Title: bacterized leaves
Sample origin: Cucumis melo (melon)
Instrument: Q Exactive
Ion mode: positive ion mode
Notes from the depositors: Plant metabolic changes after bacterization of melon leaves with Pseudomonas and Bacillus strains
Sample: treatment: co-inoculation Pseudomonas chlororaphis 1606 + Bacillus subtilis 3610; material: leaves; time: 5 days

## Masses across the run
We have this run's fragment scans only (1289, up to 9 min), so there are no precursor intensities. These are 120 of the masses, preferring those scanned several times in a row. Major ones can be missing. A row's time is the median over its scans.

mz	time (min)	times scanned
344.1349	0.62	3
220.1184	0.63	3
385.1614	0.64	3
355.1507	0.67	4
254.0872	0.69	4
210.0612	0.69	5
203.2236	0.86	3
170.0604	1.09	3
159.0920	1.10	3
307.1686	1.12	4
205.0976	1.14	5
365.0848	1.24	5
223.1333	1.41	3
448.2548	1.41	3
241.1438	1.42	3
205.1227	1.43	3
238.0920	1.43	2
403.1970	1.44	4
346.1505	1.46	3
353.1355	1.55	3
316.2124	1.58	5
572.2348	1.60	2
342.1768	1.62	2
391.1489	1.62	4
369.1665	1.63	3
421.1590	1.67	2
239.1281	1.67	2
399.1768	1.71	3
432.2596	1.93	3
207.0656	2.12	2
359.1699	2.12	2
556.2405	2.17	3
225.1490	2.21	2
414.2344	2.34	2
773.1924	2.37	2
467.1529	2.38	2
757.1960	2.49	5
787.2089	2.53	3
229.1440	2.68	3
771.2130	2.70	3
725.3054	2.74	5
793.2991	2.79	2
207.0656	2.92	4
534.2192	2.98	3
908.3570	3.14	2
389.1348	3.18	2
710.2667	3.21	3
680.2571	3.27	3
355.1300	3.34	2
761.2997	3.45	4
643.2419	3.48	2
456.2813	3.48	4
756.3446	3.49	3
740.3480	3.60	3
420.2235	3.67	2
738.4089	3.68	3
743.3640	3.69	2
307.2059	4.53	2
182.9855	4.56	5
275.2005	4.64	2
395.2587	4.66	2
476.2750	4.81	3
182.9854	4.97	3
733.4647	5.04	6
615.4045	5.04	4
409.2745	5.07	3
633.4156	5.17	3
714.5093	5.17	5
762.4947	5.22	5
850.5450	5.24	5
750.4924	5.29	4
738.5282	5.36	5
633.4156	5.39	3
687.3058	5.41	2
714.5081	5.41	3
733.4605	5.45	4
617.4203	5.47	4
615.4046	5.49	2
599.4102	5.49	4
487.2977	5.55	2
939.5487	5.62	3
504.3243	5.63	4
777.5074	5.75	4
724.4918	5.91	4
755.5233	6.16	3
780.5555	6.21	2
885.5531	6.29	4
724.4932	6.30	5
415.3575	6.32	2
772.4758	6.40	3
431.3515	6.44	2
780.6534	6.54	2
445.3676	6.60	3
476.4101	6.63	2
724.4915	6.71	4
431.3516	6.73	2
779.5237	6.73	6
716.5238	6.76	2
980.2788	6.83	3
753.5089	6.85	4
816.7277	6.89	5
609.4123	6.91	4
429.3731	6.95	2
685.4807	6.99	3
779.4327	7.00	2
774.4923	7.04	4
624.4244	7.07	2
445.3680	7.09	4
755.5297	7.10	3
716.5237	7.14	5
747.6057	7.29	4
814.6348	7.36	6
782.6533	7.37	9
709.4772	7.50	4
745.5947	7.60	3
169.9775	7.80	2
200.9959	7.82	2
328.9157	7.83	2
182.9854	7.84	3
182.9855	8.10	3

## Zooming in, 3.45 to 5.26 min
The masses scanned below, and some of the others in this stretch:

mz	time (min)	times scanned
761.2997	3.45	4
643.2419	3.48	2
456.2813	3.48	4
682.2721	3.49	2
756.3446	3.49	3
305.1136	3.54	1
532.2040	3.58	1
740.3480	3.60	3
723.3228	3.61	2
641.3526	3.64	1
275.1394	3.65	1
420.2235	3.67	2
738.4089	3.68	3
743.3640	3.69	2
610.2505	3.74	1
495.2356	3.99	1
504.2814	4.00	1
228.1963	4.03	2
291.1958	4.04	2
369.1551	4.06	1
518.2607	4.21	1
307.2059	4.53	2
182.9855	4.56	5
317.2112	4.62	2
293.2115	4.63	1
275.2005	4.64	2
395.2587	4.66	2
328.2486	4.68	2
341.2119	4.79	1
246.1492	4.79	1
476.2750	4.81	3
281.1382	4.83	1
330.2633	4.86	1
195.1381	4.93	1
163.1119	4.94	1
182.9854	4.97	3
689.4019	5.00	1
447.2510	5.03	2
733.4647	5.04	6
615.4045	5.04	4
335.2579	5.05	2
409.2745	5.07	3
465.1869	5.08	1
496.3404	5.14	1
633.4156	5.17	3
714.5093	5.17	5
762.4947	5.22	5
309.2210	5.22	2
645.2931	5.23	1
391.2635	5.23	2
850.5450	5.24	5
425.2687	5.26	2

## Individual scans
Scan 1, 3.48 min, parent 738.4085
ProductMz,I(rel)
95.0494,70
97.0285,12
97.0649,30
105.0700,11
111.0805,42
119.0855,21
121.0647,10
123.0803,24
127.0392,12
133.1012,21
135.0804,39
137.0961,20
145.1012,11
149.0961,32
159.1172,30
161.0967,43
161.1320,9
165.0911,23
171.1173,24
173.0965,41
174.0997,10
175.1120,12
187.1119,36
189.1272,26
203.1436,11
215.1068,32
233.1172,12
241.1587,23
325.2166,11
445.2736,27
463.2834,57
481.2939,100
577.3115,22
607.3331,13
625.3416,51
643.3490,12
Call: Ion formula C38H60NO13+; adduct and structure open. (p = 1.00). Class: Steroids and steroid derivatives.
Fragment ions:
  95.0494: C6H7O+
  97.0285: C5H5O2+
  97.0649: C6H9O+
  105.0700: C8H9+
  111.0805: C7H11O+
  119.0855: C9H11+
  121.0647: C8H9O+
  123.0803: C8H11O+
  127.0392: C6H7O3+
  133.1012: C10H13+
  135.0804: C9H11O+
  137.0961: C9H13O+
  145.1012: C11H13+
  149.0961: C10H13O+
  159.1172: C12H15+
  161.0967: C11H13O+
  161.1320: C12H17+
  165.0911: C10H13O2+
  171.1173: C13H15+
  173.0965: C12H13O+
  175.1120: C12H15O+
  187.1119: C13H15O+
  189.1272: C13H17O+
  203.1436: C14H19O+
  215.1068: C14H15O2+
  233.1172: C14H17O3+
  241.1587: C17H21O+
  325.2166: C22H29O2+
  481.2939: C30H41O5+
  577.3115: C27H47NO12+•
  607.3331: C29H51O13+
  643.3490: C36H51O10+

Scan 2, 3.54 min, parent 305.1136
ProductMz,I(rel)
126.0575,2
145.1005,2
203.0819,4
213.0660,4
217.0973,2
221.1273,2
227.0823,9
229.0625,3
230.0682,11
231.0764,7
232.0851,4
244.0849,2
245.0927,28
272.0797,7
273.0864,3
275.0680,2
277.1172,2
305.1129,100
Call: Ion formula C15H17N2O5+; adduct and structure open. (p = 0.95).
Fragment ions:
  145.1005: C11H13+
  203.0819: C11H11N2O2+
  213.0660: C12H9N2O2+ (loss of C3H8O3)
  217.0973: C12H13N2O2+ (loss of C3H4O3)
  227.0823: C13H11N2O2+ (loss of C2H6O3)
  230.0682: C12H10N2O3+•
  231.0764: C12H11N2O3+ (loss of C3H6O2)
  232.0851: C12H12N2O3+•
  245.0927: C13H13N2O3+ (loss of C2H4O2)
  272.0797: C14H12N2O4+•
  273.0864: C14H13N2O4+ (loss of CH4O)
  305.1129: C15H17N2O5+ precursor

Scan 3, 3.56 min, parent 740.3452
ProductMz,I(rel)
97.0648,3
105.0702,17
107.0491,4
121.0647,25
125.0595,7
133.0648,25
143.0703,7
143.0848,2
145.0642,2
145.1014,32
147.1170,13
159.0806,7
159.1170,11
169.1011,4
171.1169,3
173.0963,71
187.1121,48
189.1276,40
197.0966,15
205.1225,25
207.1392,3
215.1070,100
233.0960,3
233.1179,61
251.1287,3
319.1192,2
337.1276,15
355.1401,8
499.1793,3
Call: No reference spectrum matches. Candidate ion formulas, none certain: C43H50NO10+ 0.21. Small ions: 159.1170 C12H15+, 147.1170 C11H15+, 145.1014 C11H13+, 143.0703 C7H11O3+, 125.0595 C7H9O2+, 121.0647 C8H9O+, 105.0702 C8H9+.

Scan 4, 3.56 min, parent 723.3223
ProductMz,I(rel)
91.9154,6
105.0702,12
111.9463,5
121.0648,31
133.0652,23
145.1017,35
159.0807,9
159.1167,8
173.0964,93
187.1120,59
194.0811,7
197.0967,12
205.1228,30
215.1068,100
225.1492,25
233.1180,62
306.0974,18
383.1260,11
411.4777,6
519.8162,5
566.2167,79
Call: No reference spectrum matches. No formula scored well. Small ions: 159.1167 C12H15+, 145.1017 C11H13+, 121.0648 C8H9O+, 105.0702 C8H9+.

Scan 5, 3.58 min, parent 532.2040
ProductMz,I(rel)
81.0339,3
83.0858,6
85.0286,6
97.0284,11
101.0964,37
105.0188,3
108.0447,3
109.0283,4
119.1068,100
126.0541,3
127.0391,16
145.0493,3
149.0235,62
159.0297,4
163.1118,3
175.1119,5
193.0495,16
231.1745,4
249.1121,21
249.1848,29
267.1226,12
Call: C23H34NO13+; most likely C23H30O13 as [M+NH4]+. No structure assigned. (p = 0.86).
Fragment ions:
  83.0858: C6H11+
  85.0286: C4H5O2+
  97.0284: C5H5O2+
  101.0964: C6H13O+
  119.1068: C6H15O2+
  127.0391: C6H7O3+
  149.0235: C8H5O3+
  175.1119: C12H15O+
  193.0495: C10H9O4+
  249.1121: C14H17O4+
  249.1848: C16H25O2+
  267.1226: C14H19O5+

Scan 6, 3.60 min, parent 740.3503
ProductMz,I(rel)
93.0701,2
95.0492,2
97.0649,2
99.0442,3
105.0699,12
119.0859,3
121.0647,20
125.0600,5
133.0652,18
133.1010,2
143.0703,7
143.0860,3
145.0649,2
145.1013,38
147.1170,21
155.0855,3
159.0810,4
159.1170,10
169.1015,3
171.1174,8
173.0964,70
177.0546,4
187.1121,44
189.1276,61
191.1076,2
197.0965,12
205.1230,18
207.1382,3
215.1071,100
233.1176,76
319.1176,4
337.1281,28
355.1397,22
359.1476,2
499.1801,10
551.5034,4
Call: Best ion formula, uncertain: C36H54NO15+. (p = 0.64).
Fragment ions:
  105.0699: C8H9+
  121.0647: C8H9O+
  125.0600: C7H9O2+
  133.0652: C9H9O+
  143.0703: C7H11O3+
  145.1013: C11H13+
  147.1170: C11H15+
  159.1170: C12H15+
  171.1174: C13H15+
  173.0964: C12H13O+
  187.1121: C13H15O+
  189.1276: C13H17O+
  197.0965: C14H13O+
  205.1230: C13H17O2+
  215.1071: C14H15O2+
  233.1176: C14H17O3+
  337.1281: C17H21O7+
  355.1397: C17H23O8+
  499.1801: C23H31O12+

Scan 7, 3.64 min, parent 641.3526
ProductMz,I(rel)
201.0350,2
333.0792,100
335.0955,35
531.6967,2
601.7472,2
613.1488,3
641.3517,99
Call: C31H54NaO12+; most likely C31H54O12 as [M+Na]+. No structure assigned. (p = 0.97). Class: Prenol lipids.
Fragment ions:
  333.0792: C11H18NaO10+
  335.0955: C11H20NaO10+
  641.3517: C31H54NaO12+ precursor

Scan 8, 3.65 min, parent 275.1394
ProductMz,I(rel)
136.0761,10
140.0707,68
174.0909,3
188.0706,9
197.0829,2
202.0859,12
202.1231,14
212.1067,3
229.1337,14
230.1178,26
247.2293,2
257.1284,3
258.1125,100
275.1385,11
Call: Ion formula C15H19N2O3+; adduct and structure open. (p = 0.98).
Fragment ions:
  136.0761: C8H10NO+
  140.0707: C7H10NO2+
  188.0706: C11H10NO2+ (loss of C4H9NO)
  202.0859: C12H12NO2+ (loss of C3H7NO)
  202.1231: C13H16NO+ (loss of C2H3NO2)
  229.1337: C14H17N2O+ (loss of CH2O2)
  230.1178: C14H16NO2+ (loss of CH3NO)
  258.1125: C15H16NO3+ (loss of NH3)
  275.1385: C15H19N2O3+ precursor

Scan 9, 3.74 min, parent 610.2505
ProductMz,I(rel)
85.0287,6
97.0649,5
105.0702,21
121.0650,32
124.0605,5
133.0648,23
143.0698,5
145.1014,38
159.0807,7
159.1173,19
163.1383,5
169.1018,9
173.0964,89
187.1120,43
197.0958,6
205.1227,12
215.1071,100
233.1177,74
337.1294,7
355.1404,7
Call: C29H40NO13+; most likely C29H36O13 as [M+NH4]+. No structure assigned. (p = 0.81).
Fragment ions:
  85.0287: C4H5O2+
  97.0649: C6H9O+
  105.0702: C8H9+
  121.0650: C8H9O+
  133.0648: C9H9O+
  143.0698: C7H11O3+
  145.1014: C11H13+
  159.0807: C11H11O+
  159.1173: C12H15+
  169.1018: C13H13+
  173.0964: C12H13O+
  187.1120: C13H15O+
  197.0958: C14H13O+
  205.1227: C13H17O2+
  215.1071: C14H15O2+
  233.1177: C14H17O3+
  337.1294: C17H21O7+
  355.1404: C17H23O8+

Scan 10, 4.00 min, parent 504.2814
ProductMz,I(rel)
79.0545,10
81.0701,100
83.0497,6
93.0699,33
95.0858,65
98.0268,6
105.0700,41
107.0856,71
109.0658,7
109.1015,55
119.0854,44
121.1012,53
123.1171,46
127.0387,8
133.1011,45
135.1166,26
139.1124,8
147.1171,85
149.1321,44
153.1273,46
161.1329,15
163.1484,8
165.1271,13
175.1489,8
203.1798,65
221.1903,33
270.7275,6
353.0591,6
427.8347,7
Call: C24H42NO10+; most likely C24H38O10 as [M+NH4]+. No structure assigned. (p = 0.95).
Fragment ions:
  79.0545: C6H7+
  81.0701: C6H9+
  83.0497: C5H7O+
  93.0699: C7H9+
  95.0858: C7H11+
  105.0700: C8H9+
  107.0856: C8H11+
  109.0658: C7H9O+
  109.1015: C8H13+
  119.0854: C9H11+
  121.1012: C9H13+
  123.1171: C9H15+
  127.0387: C6H7O3+
  133.1011: C10H13+
  135.1166: C10H15+
  139.1124: C9H15O+
  147.1171: C11H15+
  149.1321: C11H17+
  153.1273: C10H17O+
  161.1329: C12H17+
  163.1484: C12H19+
  165.1271: C11H17O+
  175.1489: C13H19+
  203.1798: C15H23+
  221.1903: C15H25O+

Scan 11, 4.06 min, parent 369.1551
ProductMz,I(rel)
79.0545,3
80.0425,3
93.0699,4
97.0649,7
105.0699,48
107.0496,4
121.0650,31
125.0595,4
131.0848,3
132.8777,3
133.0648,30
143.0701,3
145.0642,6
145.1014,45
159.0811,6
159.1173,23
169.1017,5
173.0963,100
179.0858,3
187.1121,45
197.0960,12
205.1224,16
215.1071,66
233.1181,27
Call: C18H25O8+; most likely C18H24O8 as [M+H]+. No structure assigned. (p = 0.74).
Fragment ions:
  97.0649: C6H9O+
  105.0699: C8H9+
  121.0650: C8H9O+
  125.0595: C7H9O2+
  133.0648: C9H9O+
  145.0642: C10H9O+
  145.1014: C11H13+
  159.0811: C11H11O+
  159.1173: C12H15+
  169.1017: C13H13+
  173.0963: C12H13O+
  187.1121: C13H15O+
  197.0960: C14H13O+
  205.1224: C13H17O2+
  215.1071: C14H15O2+
  233.1181: C14H17O3+

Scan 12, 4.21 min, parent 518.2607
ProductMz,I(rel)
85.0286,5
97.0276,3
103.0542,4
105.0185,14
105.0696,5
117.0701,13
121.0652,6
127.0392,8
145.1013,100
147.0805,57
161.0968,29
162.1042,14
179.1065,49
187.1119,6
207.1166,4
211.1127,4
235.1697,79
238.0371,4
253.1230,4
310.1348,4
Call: C24H40NO11+; most likely C24H36O11 as [M+NH4]+. No structure assigned. (p = 0.81).
Fragment ions:
  85.0286: C4H5O2+
  105.0185: C3H5O4+
  105.0696: C8H9+
  117.0701: C9H9+
  121.0652: C8H9O+
  127.0392: C6H7O3+
  145.1013: C11H13+
  147.0805: C10H11O+
  161.0968: C11H13O+
  162.1042: C11H14O+•
  179.1065: C11H15O2+
  187.1119: C13H15O+
  211.1127: C15H15O+
  235.1697: C15H23O2+
  253.1230: C17H17O2+

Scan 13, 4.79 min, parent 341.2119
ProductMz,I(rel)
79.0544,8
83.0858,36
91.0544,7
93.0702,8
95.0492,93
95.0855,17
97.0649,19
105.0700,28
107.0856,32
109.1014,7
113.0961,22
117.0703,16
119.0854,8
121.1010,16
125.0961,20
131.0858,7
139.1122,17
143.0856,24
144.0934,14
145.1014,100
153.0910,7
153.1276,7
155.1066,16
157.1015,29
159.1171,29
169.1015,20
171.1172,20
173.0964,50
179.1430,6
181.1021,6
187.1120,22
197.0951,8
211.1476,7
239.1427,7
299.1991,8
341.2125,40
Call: Ion formula C22H29O3+; adduct and structure open. (p = 0.99).
Fragment ions:
  79.0544: C6H7+
  83.0858: C6H11+
  91.0544: C7H7+
  93.0702: C7H9+
  95.0492: C6H7O+
  95.0855: C7H11+
  97.0649: C6H9O+
  105.0700: C8H9+
  107.0856: C8H11+
  109.1014: C8H13+
  113.0961: C7H13O+
  117.0703: C9H9+
  119.0854: C9H11+
  121.1010: C9H13+
  125.0961: C8H13O+
  131.0858: C10H11+
  139.1122: C9H15O+
  143.0856: C11H11+
  144.0934: C11H12+•
  145.1014: C11H13+
  153.0910: C9H13O2+
  153.1276: C10H17O+
  155.1066: C9H15O2+
  157.1015: C12H13+
  159.1171: C12H15+
  169.1015: C13H13+
  171.1172: C13H15+
  173.0964: C12H13O+
  179.1430: C12H19O+
  181.1021: C14H13+
  187.1120: C13H15O+
  211.1476: C16H19+
  239.1427: C17H19O+
  341.2125: C22H29O3+ precursor

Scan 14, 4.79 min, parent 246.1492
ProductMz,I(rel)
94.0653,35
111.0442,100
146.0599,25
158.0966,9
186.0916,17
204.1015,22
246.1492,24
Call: C15H20NO2+; most likely C15H19NO2 as [M+H]+. No structure assigned. (p = 0.82).
Fragment ions:
  94.0653: C6H8N+
  111.0442: C6H7O2+
  146.0599: C9H8NO+
  158.0966: C11H12N+ (loss of C4H8O2)
  186.0916: C12H12NO+ (loss of C3H8O)
  204.1015: C12H14NO2+ (loss of C3H6)
  246.1492: C15H20NO2+ precursor

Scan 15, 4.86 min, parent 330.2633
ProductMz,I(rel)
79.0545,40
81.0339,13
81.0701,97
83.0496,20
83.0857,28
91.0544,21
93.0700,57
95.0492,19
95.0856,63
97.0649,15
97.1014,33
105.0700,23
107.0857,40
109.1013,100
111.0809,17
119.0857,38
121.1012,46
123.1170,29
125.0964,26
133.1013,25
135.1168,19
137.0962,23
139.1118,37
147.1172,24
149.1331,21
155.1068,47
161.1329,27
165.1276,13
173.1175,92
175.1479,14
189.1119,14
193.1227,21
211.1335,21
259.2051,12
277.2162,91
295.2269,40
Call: C18H36NO4+; most likely C18H32O4 as [M+NH4]+. No structure assigned. (p = 0.96).
Fragment ions:
  79.0545: C6H7+
  81.0339: C5H5O+
  81.0701: C6H9+
  83.0496: C5H7O+
  83.0857: C6H11+
  91.0544: C7H7+
  93.0700: C7H9+
  95.0492: C6H7O+
  95.0856: C7H11+
  97.0649: C6H9O+
  97.1014: C7H13+
  105.0700: C8H9+
  107.0857: C8H11+
  109.1013: C8H13+
  111.0809: C7H11O+
  119.0857: C9H11+
  121.1012: C9H13+
  123.1170: C9H15+
  125.0964: C8H13O+
  133.1013: C10H13+
  135.1168: C10H15+
  137.0962: C9H13O+
  139.1118: C9H15O+
  147.1172: C11H15+
  149.1331: C11H17+
  155.1068: C9H15O2+
  161.1329: C12H17+
  165.1276: C11H17O+
  173.1175: C9H17O3+
  175.1479: C13H19+
  189.1119: C9H17O4+
  259.2051: C18H27O+
  277.2162: C18H29O2+ (loss of 2 H2O + NH3)
  295.2269: C18H31O3+ (loss of H2O + NH3)

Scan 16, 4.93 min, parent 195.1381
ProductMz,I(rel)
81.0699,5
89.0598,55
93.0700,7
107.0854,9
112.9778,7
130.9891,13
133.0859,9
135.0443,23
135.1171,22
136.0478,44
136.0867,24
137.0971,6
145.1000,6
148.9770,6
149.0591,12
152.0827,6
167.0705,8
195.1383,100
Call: C12H19O2+; most likely C12H18O2 as [M+H]+. No structure assigned.

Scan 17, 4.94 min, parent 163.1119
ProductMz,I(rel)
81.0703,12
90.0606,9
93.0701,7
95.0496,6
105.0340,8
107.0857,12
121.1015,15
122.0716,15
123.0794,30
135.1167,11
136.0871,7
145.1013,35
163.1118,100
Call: C11H15O+; most likely C11H14O as [M+H]+. No structure assigned. (p = 0.83).
Ranked candidates:
  13% 3,3a,6-trimethyl-4,6a-dihydropentalen-1-one, CC1=CCC2(C)C(C)=CC(=O)C12 as [M+H]+
  11% 2-ethenyl-3-[(1R,5S)-5-ethenylcyclopent-2-en-1-yl]oxirane, C=CC1CC=CC1C1OC1C=C as [M+H]+
  9% Dihydroactinidiolide, CC1(C)CCCC2(C)OC(=O)C=C12 as [M+H-H2O]+
  5% 3-(2-ethenylcyclopropyl)-2-methylcyclopent-2-en-1-one, C=CC1CC1C1=C(C)C(=O)CC1 as [M+H]+
  62% none of these
Fragment ions:
  81.0703: C6H9+ (loss of C5H6O)
  93.0701: C7H9+ (loss of C4H6O)
  95.0496: C6H7O+ (loss of C5H8)
  105.0340: C7H5O+ (loss of C4H10)
  107.0857: C8H11+ (loss of C3H4O)
  121.1015: C9H13+ (loss of C2H2O)
  135.1167: C10H15+ (loss of CO)
  145.1013: C11H13+ (loss of H2O)
  163.1118: C11H15O+ precursor

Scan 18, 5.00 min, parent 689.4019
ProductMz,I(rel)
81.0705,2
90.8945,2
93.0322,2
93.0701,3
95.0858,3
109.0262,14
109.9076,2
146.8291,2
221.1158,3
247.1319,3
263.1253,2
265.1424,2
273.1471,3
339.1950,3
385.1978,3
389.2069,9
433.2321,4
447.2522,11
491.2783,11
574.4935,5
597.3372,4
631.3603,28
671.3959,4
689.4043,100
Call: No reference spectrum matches. No formula scored well. Small ions: 95.0858 C7H11+, 93.0701 C7H9+, 81.0705 C6H9+.

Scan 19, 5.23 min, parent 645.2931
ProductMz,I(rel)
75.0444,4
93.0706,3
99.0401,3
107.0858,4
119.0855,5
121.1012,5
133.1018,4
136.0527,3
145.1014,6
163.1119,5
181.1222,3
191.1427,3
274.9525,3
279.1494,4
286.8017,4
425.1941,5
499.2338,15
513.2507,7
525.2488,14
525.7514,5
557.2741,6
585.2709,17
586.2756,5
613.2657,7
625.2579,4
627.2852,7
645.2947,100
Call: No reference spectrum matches. Candidate ion formulas, none certain: C35H41N4O8+ 0.32. Losses from the precursor: CH4O to 613.2657, C2H4O2 to 585.2709, C5H8O4 to 513.2507, C6H10O4 to 499.2338. Small ions: 163.1119 C11H15O+, 145.1014 C11H13+, 133.1018 C10H13+, 121.1012 C9H13+, 119.0855 C9H11+, 107.0858 C8H11+, 75.0444 C3H7O2+.

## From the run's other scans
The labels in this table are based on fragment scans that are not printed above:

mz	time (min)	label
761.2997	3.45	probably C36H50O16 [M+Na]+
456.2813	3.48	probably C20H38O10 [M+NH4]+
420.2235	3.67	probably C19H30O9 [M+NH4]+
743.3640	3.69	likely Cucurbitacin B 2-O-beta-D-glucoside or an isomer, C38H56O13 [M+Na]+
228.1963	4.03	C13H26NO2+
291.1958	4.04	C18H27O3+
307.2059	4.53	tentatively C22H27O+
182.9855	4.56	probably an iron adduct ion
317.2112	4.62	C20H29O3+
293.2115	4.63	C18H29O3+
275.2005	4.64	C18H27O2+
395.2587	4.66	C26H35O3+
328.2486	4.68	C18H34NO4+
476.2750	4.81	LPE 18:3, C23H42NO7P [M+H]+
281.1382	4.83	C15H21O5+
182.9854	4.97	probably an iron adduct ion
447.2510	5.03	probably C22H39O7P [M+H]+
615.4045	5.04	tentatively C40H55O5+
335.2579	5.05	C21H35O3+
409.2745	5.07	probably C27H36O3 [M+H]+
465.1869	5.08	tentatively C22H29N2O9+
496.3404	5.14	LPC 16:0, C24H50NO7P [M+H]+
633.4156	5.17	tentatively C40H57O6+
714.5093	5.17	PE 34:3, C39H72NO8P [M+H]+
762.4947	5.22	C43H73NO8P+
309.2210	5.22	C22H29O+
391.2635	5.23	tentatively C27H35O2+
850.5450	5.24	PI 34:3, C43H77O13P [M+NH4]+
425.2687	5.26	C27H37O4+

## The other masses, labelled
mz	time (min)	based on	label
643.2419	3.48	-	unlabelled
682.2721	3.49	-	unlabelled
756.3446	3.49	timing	probably [M+NH4]+ of the molecule that gives 761.2997 (C36H50O16)
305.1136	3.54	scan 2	C15H17N2O5+
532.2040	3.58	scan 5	probably C23H30O13 [M+NH4]+
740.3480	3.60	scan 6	tentatively C36H54NO15+
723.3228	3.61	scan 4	unlabelled
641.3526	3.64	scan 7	probably C31H54O12 [M+Na]+
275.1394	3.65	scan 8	C15H19N2O3+
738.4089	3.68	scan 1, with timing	probably [M+NH4]+ of the molecule that gives 743.3640 (likely Cucurbitacin B 2-O-beta-D-glucoside or an isomer)
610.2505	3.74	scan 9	probably C29H36O13 [M+NH4]+
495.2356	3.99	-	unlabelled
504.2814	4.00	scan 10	probably C24H38O10 [M+NH4]+
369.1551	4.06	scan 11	probably C18H24O8 [M+H]+
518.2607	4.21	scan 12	probably C24H36O11 [M+NH4]+
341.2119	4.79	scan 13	C22H29O3+
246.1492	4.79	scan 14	probably C15H19NO2 [M+H]+
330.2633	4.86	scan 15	probably C18H32O4 [M+NH4]+
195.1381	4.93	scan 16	probably C12H18O2 [M+H]+
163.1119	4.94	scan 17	probably C11H14O [M+H]+
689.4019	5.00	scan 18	unlabelled
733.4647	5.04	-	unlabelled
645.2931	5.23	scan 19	unlabelled

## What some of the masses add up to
- At 3.45 min, 2 masses probably come from one molecule, C36H50O16: 761.2997 [M+Na]+ and 756.3446 [M+NH4]+.
- At 3.69 min, 2 masses probably come from one molecule, likely Cucurbitacin B 2-O-beta-D-glucoside or an isomer (C38H56O13): 743.3640 [M+Na]+ and 738.4089 [M+NH4]+.